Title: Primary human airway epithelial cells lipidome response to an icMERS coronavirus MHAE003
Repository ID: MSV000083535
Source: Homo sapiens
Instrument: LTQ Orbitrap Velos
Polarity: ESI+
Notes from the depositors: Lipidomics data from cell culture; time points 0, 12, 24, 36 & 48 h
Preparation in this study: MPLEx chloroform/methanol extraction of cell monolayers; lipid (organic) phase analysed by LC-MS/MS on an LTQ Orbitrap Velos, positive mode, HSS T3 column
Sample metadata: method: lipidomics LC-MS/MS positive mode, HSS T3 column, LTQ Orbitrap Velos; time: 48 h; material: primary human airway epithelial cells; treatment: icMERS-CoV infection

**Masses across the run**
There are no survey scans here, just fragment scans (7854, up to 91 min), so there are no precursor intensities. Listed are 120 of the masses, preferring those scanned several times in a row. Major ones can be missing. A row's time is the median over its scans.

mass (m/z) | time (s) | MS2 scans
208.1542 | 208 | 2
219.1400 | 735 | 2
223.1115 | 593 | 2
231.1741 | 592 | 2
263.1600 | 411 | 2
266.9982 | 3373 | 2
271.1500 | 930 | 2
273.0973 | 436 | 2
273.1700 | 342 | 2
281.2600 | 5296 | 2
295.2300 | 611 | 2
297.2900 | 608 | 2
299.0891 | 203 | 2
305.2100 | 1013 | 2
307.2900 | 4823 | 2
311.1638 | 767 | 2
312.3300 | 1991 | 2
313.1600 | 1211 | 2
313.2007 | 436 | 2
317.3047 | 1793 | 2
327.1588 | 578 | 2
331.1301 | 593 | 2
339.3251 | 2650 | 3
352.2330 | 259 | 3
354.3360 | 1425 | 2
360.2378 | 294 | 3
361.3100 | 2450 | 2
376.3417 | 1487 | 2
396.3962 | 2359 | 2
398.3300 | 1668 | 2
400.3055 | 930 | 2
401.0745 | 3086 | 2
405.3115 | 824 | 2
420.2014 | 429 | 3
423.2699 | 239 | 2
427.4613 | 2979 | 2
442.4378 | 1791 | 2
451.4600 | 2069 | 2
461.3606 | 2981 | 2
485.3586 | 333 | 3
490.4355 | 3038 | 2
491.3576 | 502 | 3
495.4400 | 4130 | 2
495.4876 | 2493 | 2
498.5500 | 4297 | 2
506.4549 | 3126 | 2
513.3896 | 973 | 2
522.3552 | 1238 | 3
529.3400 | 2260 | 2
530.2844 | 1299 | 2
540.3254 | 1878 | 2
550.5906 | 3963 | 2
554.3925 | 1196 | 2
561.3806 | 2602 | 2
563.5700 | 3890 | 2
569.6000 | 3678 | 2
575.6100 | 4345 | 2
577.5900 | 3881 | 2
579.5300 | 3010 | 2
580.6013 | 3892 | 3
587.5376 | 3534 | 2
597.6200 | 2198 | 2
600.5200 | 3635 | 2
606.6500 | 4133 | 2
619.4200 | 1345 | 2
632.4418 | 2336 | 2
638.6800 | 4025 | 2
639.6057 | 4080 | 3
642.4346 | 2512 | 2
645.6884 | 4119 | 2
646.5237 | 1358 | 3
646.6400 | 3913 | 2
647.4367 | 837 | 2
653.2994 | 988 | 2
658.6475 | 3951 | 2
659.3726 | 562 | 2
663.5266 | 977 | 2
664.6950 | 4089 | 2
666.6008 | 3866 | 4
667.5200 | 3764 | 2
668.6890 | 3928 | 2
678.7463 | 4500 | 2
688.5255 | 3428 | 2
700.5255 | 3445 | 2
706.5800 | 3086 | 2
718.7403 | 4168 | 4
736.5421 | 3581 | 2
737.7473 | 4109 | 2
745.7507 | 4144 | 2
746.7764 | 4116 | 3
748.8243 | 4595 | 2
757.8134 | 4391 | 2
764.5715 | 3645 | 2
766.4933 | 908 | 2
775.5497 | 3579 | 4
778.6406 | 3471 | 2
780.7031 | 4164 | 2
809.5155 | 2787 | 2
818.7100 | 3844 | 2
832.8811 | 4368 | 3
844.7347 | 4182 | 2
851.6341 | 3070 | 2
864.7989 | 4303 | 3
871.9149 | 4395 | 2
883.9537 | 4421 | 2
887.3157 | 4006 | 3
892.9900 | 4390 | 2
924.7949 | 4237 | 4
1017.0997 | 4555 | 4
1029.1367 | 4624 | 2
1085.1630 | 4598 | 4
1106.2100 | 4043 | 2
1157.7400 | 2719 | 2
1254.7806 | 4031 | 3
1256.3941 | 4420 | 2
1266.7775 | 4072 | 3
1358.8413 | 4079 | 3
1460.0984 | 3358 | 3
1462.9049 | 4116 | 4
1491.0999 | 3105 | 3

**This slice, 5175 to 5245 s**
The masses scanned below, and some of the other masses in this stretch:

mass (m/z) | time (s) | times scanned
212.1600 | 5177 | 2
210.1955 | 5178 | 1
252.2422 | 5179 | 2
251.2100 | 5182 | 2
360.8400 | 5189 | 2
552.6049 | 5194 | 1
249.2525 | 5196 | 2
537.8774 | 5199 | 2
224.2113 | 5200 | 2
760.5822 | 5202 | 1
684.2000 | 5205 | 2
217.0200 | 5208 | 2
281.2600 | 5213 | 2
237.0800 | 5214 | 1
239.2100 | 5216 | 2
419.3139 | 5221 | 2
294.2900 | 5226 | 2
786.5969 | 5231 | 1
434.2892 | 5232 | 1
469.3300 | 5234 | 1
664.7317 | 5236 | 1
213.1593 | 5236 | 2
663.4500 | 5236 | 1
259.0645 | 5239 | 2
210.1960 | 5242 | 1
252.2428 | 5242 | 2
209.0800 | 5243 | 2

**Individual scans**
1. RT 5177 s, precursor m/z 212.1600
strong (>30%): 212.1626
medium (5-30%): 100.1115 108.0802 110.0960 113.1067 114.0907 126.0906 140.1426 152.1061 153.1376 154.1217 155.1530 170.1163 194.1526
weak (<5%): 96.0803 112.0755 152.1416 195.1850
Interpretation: Fragments with one fitting formula: 155.1530 C9H19N2+, 100.1115 C6H14N+. Formula: undetermined. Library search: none.

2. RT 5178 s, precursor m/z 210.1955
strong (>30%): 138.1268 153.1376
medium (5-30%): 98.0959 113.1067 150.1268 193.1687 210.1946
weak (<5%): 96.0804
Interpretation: Ion C12H24N3+, likely [M+H]+ of C12H23N3; structure open.
Peaks:
m/z 210.1946 C12H24N3+ precursor
m/z 193.1687 C12H21N2+
m/z 153.1376 C9H17N2+
m/z 150.1268 C10H16N+
m/z 138.1268 C9H16N+
m/z 113.1067 C6H13N2+
m/z 98.0959 C6H12N+
m/z 96.0804 C6H10N+

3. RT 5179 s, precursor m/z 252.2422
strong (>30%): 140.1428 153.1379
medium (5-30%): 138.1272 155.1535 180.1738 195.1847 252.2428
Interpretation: Ion C15H30N3+, likely [M+H]+ of C15H29N3; structure open.
Peaks:
m/z 252.2428 C15H30N3+ precursor
m/z 195.1847 C12H23N2+
m/z 180.1738 C12H22N+
m/z 155.1535 C9H19N2+
m/z 153.1379 C9H17N2+
m/z 140.1428 C9H18N+
m/z 138.1272 C9H16N+

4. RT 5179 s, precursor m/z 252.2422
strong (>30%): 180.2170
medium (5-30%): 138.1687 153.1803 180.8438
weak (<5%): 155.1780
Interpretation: The ion is C15H30N3+. A better scan would help confirm this. Some main peaks are unassigned, so the spectrum may be mixed.

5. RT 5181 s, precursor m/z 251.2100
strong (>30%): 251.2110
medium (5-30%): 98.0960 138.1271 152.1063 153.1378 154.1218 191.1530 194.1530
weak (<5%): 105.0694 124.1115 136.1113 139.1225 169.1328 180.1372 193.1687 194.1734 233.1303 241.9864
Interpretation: Formula C15H26N2O ([M+H]+), rings plus double bonds: 4. No structure assigned.
Peaks:
m/z 251.2110 C15H27N2O+ precursor
m/z 194.1530 C12H20NO+
m/z 193.1687 C12H21N2+
m/z 191.1530 C12H19N2+
m/z 180.1372 C11H18NO+
m/z 169.1328 C9H17N2O+
m/z 154.1218 C9H16NO+
m/z 153.1378 C9H17N2+
m/z 152.1063 C9H14NO+
m/z 139.1225 C8H15N2+
m/z 138.1271 C9H16N+
m/z 136.1113 C9H14N+
m/z 124.1115 C8H14N+
m/z 105.0694 C8H9+
m/z 98.0960 C6H12N+

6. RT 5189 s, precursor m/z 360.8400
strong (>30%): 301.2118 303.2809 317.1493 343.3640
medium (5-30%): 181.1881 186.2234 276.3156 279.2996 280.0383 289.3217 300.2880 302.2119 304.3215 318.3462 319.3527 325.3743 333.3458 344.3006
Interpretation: Reads as inorganic or metal-containing ion. A better scan would help confirm this.

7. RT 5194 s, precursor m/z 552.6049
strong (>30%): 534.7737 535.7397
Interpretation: Best ion formula, uncertain: C37H78NO+. A better scan would help confirm this.

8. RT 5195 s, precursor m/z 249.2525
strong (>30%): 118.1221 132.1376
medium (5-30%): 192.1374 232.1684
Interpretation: Fragments with one fitting formula: 132.1376 C7H18NO+, 118.1221 C6H16NO+. Formula: undetermined. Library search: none.

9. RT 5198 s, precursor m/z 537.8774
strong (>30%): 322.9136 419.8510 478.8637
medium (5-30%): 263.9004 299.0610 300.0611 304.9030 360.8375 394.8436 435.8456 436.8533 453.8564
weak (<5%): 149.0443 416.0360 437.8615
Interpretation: Reads as inorganic or metal-containing ion.

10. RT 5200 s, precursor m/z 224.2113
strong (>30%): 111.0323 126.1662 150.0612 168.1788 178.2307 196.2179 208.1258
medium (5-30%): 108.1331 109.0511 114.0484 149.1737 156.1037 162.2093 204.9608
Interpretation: The ion is C13H26N3+. A better scan would help confirm this. Some main peaks are unassigned, so the spectrum may be mixed.

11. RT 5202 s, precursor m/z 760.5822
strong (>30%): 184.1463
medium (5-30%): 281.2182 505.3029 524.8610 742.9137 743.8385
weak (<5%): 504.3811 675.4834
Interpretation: The ion is C42H83NO8P+. Likely class: Glycerophospholipids.
Peaks:
m/z 504.3811 C27H55NO5P+

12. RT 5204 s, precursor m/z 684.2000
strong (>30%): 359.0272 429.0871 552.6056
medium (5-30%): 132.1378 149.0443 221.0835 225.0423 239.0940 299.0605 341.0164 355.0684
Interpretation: Reads as siloxane background ion.

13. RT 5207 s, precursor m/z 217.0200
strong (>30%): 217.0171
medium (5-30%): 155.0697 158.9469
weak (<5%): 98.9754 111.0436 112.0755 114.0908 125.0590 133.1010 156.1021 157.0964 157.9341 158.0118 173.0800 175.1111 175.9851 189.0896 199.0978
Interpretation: Formula: undetermined. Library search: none.

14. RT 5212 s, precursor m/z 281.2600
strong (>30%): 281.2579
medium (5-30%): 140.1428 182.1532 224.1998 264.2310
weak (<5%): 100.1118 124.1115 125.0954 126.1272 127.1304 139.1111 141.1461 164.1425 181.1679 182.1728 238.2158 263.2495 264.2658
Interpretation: Ion C17H33N2O+, likely [M+H]+ of C17H32N2O; structure open.
Peaks:
m/z 281.2579 C17H33N2O+ precursor
m/z 264.2310 C17H30NO+
m/z 238.2158 C15H28NO+
m/z 224.1998 C14H26NO+
m/z 182.1532 C11H20NO+
m/z 164.1425 C11H18N+
m/z 140.1428 C9H18N+
m/z 139.1111 C9H15O+
m/z 126.1272 C8H16N+
m/z 125.0954 C8H13O+
m/z 124.1115 C8H14N+
m/z 100.1118 C6H14N+

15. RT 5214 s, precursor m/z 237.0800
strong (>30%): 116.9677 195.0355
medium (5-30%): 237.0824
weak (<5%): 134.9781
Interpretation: Reads as inorganic or metal-containing ion.

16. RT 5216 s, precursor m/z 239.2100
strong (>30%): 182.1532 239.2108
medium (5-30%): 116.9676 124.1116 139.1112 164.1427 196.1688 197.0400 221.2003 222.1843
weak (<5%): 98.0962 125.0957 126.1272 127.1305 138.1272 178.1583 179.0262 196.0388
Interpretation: The ion is C14H27N2O+.
Peaks:
m/z 239.2108 C14H27N2O+ precursor
m/z 222.1843 C14H24NO+
m/z 221.2003 C14H25N2+
m/z 196.1688 C12H22NO+
m/z 182.1532 C11H20NO+
m/z 178.1583 C12H20N+
m/z 164.1427 C11H18N+
m/z 139.1112 C9H15O+
m/z 138.1272 C9H16N+
m/z 126.1272 C8H16N+
m/z 125.0957 C8H13O+
m/z 124.1116 C8H14N+
m/z 98.0962 C6H12N+

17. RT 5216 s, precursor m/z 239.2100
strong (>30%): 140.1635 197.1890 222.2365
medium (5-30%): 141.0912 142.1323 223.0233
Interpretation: The ion is C14H27N2O+. A better scan would help confirm this. Some main peaks are unassigned, so the spectrum may be mixed.

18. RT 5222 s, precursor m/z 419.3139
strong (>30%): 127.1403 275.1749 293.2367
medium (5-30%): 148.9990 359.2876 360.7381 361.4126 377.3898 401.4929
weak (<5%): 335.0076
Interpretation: Best ion formula, uncertain: C26H43O4+. A better scan would help confirm this. Some main peaks are unassigned, so the spectrum may be mixed.

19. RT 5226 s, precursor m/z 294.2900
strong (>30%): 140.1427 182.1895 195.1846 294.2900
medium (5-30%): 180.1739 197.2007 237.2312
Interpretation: Ion C18H36N3+, likely [M+H]+ of C18H35N3; structure open.
Peaks:
m/z 294.2900 C18H36N3+ precursor
m/z 237.2312 C15H29N2+
m/z 197.2007 C12H25N2+
m/z 195.1846 C12H23N2+
m/z 182.1895 C12H24N+
m/z 180.1739 C12H22N+
m/z 140.1427 C9H18N+

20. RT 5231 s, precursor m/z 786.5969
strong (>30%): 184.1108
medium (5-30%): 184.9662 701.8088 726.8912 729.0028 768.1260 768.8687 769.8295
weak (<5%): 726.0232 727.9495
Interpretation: Best ion formula, uncertain: C44H85NO8P+. A better scan would help confirm this.
Peaks:
m/z 184.1108 C13H14N+

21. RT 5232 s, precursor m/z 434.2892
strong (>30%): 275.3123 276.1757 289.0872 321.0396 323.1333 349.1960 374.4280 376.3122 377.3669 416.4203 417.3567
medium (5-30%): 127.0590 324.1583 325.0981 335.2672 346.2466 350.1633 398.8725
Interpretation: Best ion formula, uncertain: C25H40NO5+. A better scan would help confirm this. Some main peaks are unassigned, so the spectrum may be mixed.

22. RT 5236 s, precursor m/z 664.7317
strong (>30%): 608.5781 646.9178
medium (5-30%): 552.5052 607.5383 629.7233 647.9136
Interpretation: Reads as inorganic or metal-containing ion.

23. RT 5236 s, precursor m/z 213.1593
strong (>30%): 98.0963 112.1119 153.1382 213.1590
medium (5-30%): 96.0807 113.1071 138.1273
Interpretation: Ion C11H21N2O2+, likely [M+H]+ of C11H20N2O2; structure open.
Peaks:
m/z 213.1590 C11H21N2O2+ precursor
m/z 153.1382 C9H17N2+
m/z 138.1273 C9H16N+
m/z 113.1071 C6H13N2+
m/z 112.1119 C7H14N+
m/z 98.0963 C6H12N+
m/z 96.0807 C6H10N+

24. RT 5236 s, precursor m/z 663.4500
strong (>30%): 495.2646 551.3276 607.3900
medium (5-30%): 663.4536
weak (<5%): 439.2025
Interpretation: [M+H]+ of C42H63O4P, probably Tris(2,4-di-tert-butylphenyl)phosphate, CC(C)(C)c1ccc(OP(=O)(Oc2ccc(C(C)(C)C)cc2C(C)(C)C)Oc2ccc(C(C)(C)C)cc2C(C)(C)C)c(C(C)(C)C)c1. Likely class: Organic phosphoric acids and derivatives.
Peaks:
m/z 663.4536 C42H64O4P+ precursor
m/z 607.3900 C38H56O4P+
m/z 551.3276 C34H48O4P+
m/z 495.2646 C30H40O4P+
m/z 439.2025 C26H32O4P+
Candidates for C42H63O4P [M+H]+, with the chance of each:
Tris(2,4-di-tert-butylphenyl)phosphate, CC(C)(C)c1ccc(OP(=O)(Oc2ccc(C(C)(C)C)cc2C(C)(C)C)Oc2ccc(C(C)(C)C)cc2C(C)(C)C)c(C(C)(C)C)c1: 80%
tris(3,5-ditert-butylphenyl) phosphate, CC(C)(C)c1cc(OP(=O)(Oc2cc(C(C)(C)C)cc(C(C)(C)C)c2)Oc2cc(C(C)(C)C)cc(C(C)(C)C)c2)cc(C(C)(C)C)c1: 4%
something else: 16%

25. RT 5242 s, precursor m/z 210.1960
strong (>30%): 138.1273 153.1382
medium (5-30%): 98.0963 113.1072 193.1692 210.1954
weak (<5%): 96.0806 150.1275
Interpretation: Ion C12H24N3+, likely [M+H]+ of C12H23N3; structure open.
Peaks:
m/z 210.1954 C12H24N3+ precursor
m/z 193.1692 C12H21N2+
m/z 153.1382 C9H17N2+
m/z 150.1275 C10H16N+
m/z 138.1273 C9H16N+
m/z 113.1072 C6H13N2+
m/z 98.0963 C6H12N+
m/z 96.0806 C6H10N+

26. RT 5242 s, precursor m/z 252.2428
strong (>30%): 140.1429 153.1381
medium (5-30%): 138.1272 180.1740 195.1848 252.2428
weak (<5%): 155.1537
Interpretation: Ion C15H30N3+, likely [M+H]+ of C15H29N3; structure open.
Peaks:
m/z 252.2428 C15H30N3+ precursor
m/z 195.1848 C12H23N2+
m/z 180.1740 C12H22N+
m/z 155.1537 C9H19N2+
m/z 153.1381 C9H17N2+
m/z 140.1429 C9H18N+
m/z 138.1272 C9H16N+

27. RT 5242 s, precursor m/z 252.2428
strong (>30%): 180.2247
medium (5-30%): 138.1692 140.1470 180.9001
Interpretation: The ion is C15H30N3+. A better scan would help confirm this. Some main peaks are unassigned, so the spectrum may be mixed.

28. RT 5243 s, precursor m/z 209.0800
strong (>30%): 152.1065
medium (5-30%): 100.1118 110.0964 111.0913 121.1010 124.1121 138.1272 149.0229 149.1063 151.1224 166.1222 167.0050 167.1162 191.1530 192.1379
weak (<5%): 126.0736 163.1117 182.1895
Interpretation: Best ion formula, uncertain: C11H13O4+. A better scan would help confirm this.

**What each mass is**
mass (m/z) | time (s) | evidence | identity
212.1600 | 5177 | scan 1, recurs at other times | unlabelled (perhaps background, or a peak's tail)
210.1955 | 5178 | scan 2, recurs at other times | probably C12H23N3 [M+H]+ (perhaps background, or a peak's tail)
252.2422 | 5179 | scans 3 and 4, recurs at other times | probably C15H29N3 [M+H]+ (perhaps background, or a peak's tail)
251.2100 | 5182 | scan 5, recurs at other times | probably C15H26N2O [M+H]+ (perhaps background, or a peak's tail)
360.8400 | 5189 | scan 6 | probably an inorganic or metal-containing ion
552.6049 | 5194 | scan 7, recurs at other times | tentatively C37H78NO+ (perhaps background, or a peak's tail)
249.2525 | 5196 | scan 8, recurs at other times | unlabelled (perhaps background, or a peak's tail)
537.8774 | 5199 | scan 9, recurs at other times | probably an inorganic or metal-containing ion (perhaps background, or a peak's tail)
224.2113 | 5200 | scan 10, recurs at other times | probably C13H26N3+ (the spectrum may be mixed) (perhaps background, or a peak's tail)
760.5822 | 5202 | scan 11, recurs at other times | C42H83NO8P+ (perhaps background, or a peak's tail)
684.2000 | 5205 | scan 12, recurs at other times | probably a siloxane background ion (perhaps background, or a peak's tail)
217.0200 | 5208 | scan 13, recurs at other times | unlabelled (perhaps background, or a peak's tail)
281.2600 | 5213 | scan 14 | probably C17H32N2O [M+H]+
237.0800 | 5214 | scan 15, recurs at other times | probably an inorganic or metal-containing ion (perhaps background, or a peak's tail)
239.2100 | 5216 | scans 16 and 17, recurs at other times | C14H27N2O+ (perhaps background, or a peak's tail)
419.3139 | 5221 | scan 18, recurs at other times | tentatively C26H43O4+ (the spectrum may be mixed) (perhaps background, or a peak's tail)
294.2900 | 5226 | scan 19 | probably C18H35N3 [M+H]+
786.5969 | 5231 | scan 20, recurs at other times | tentatively C44H85NO8P+ (perhaps background, or a peak's tail)
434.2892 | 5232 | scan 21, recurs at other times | tentatively C25H40NO5+ (the spectrum may be mixed) (perhaps background, or a peak's tail)
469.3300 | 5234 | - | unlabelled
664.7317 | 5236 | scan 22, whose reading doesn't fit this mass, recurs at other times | unlabelled (perhaps background, or a peak's tail)
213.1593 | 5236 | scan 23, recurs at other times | probably C11H20N2O2 [M+H]+ (perhaps background, or a peak's tail)
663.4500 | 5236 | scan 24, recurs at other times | likely Tris(2,4-di-tert-butylphenyl)phosphate, C42H63O4P [M+H]+, usually a lab contaminant (perhaps background, or a peak's tail)
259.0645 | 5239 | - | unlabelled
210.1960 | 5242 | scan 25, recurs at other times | probably C12H23N3 [M+H]+ (perhaps background, or a peak's tail)
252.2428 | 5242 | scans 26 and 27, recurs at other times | probably C15H29N3 [M+H]+ (perhaps background, or a peak's tail)
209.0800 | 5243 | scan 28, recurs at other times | tentatively C11H13O4+ (perhaps background, or a peak's tail)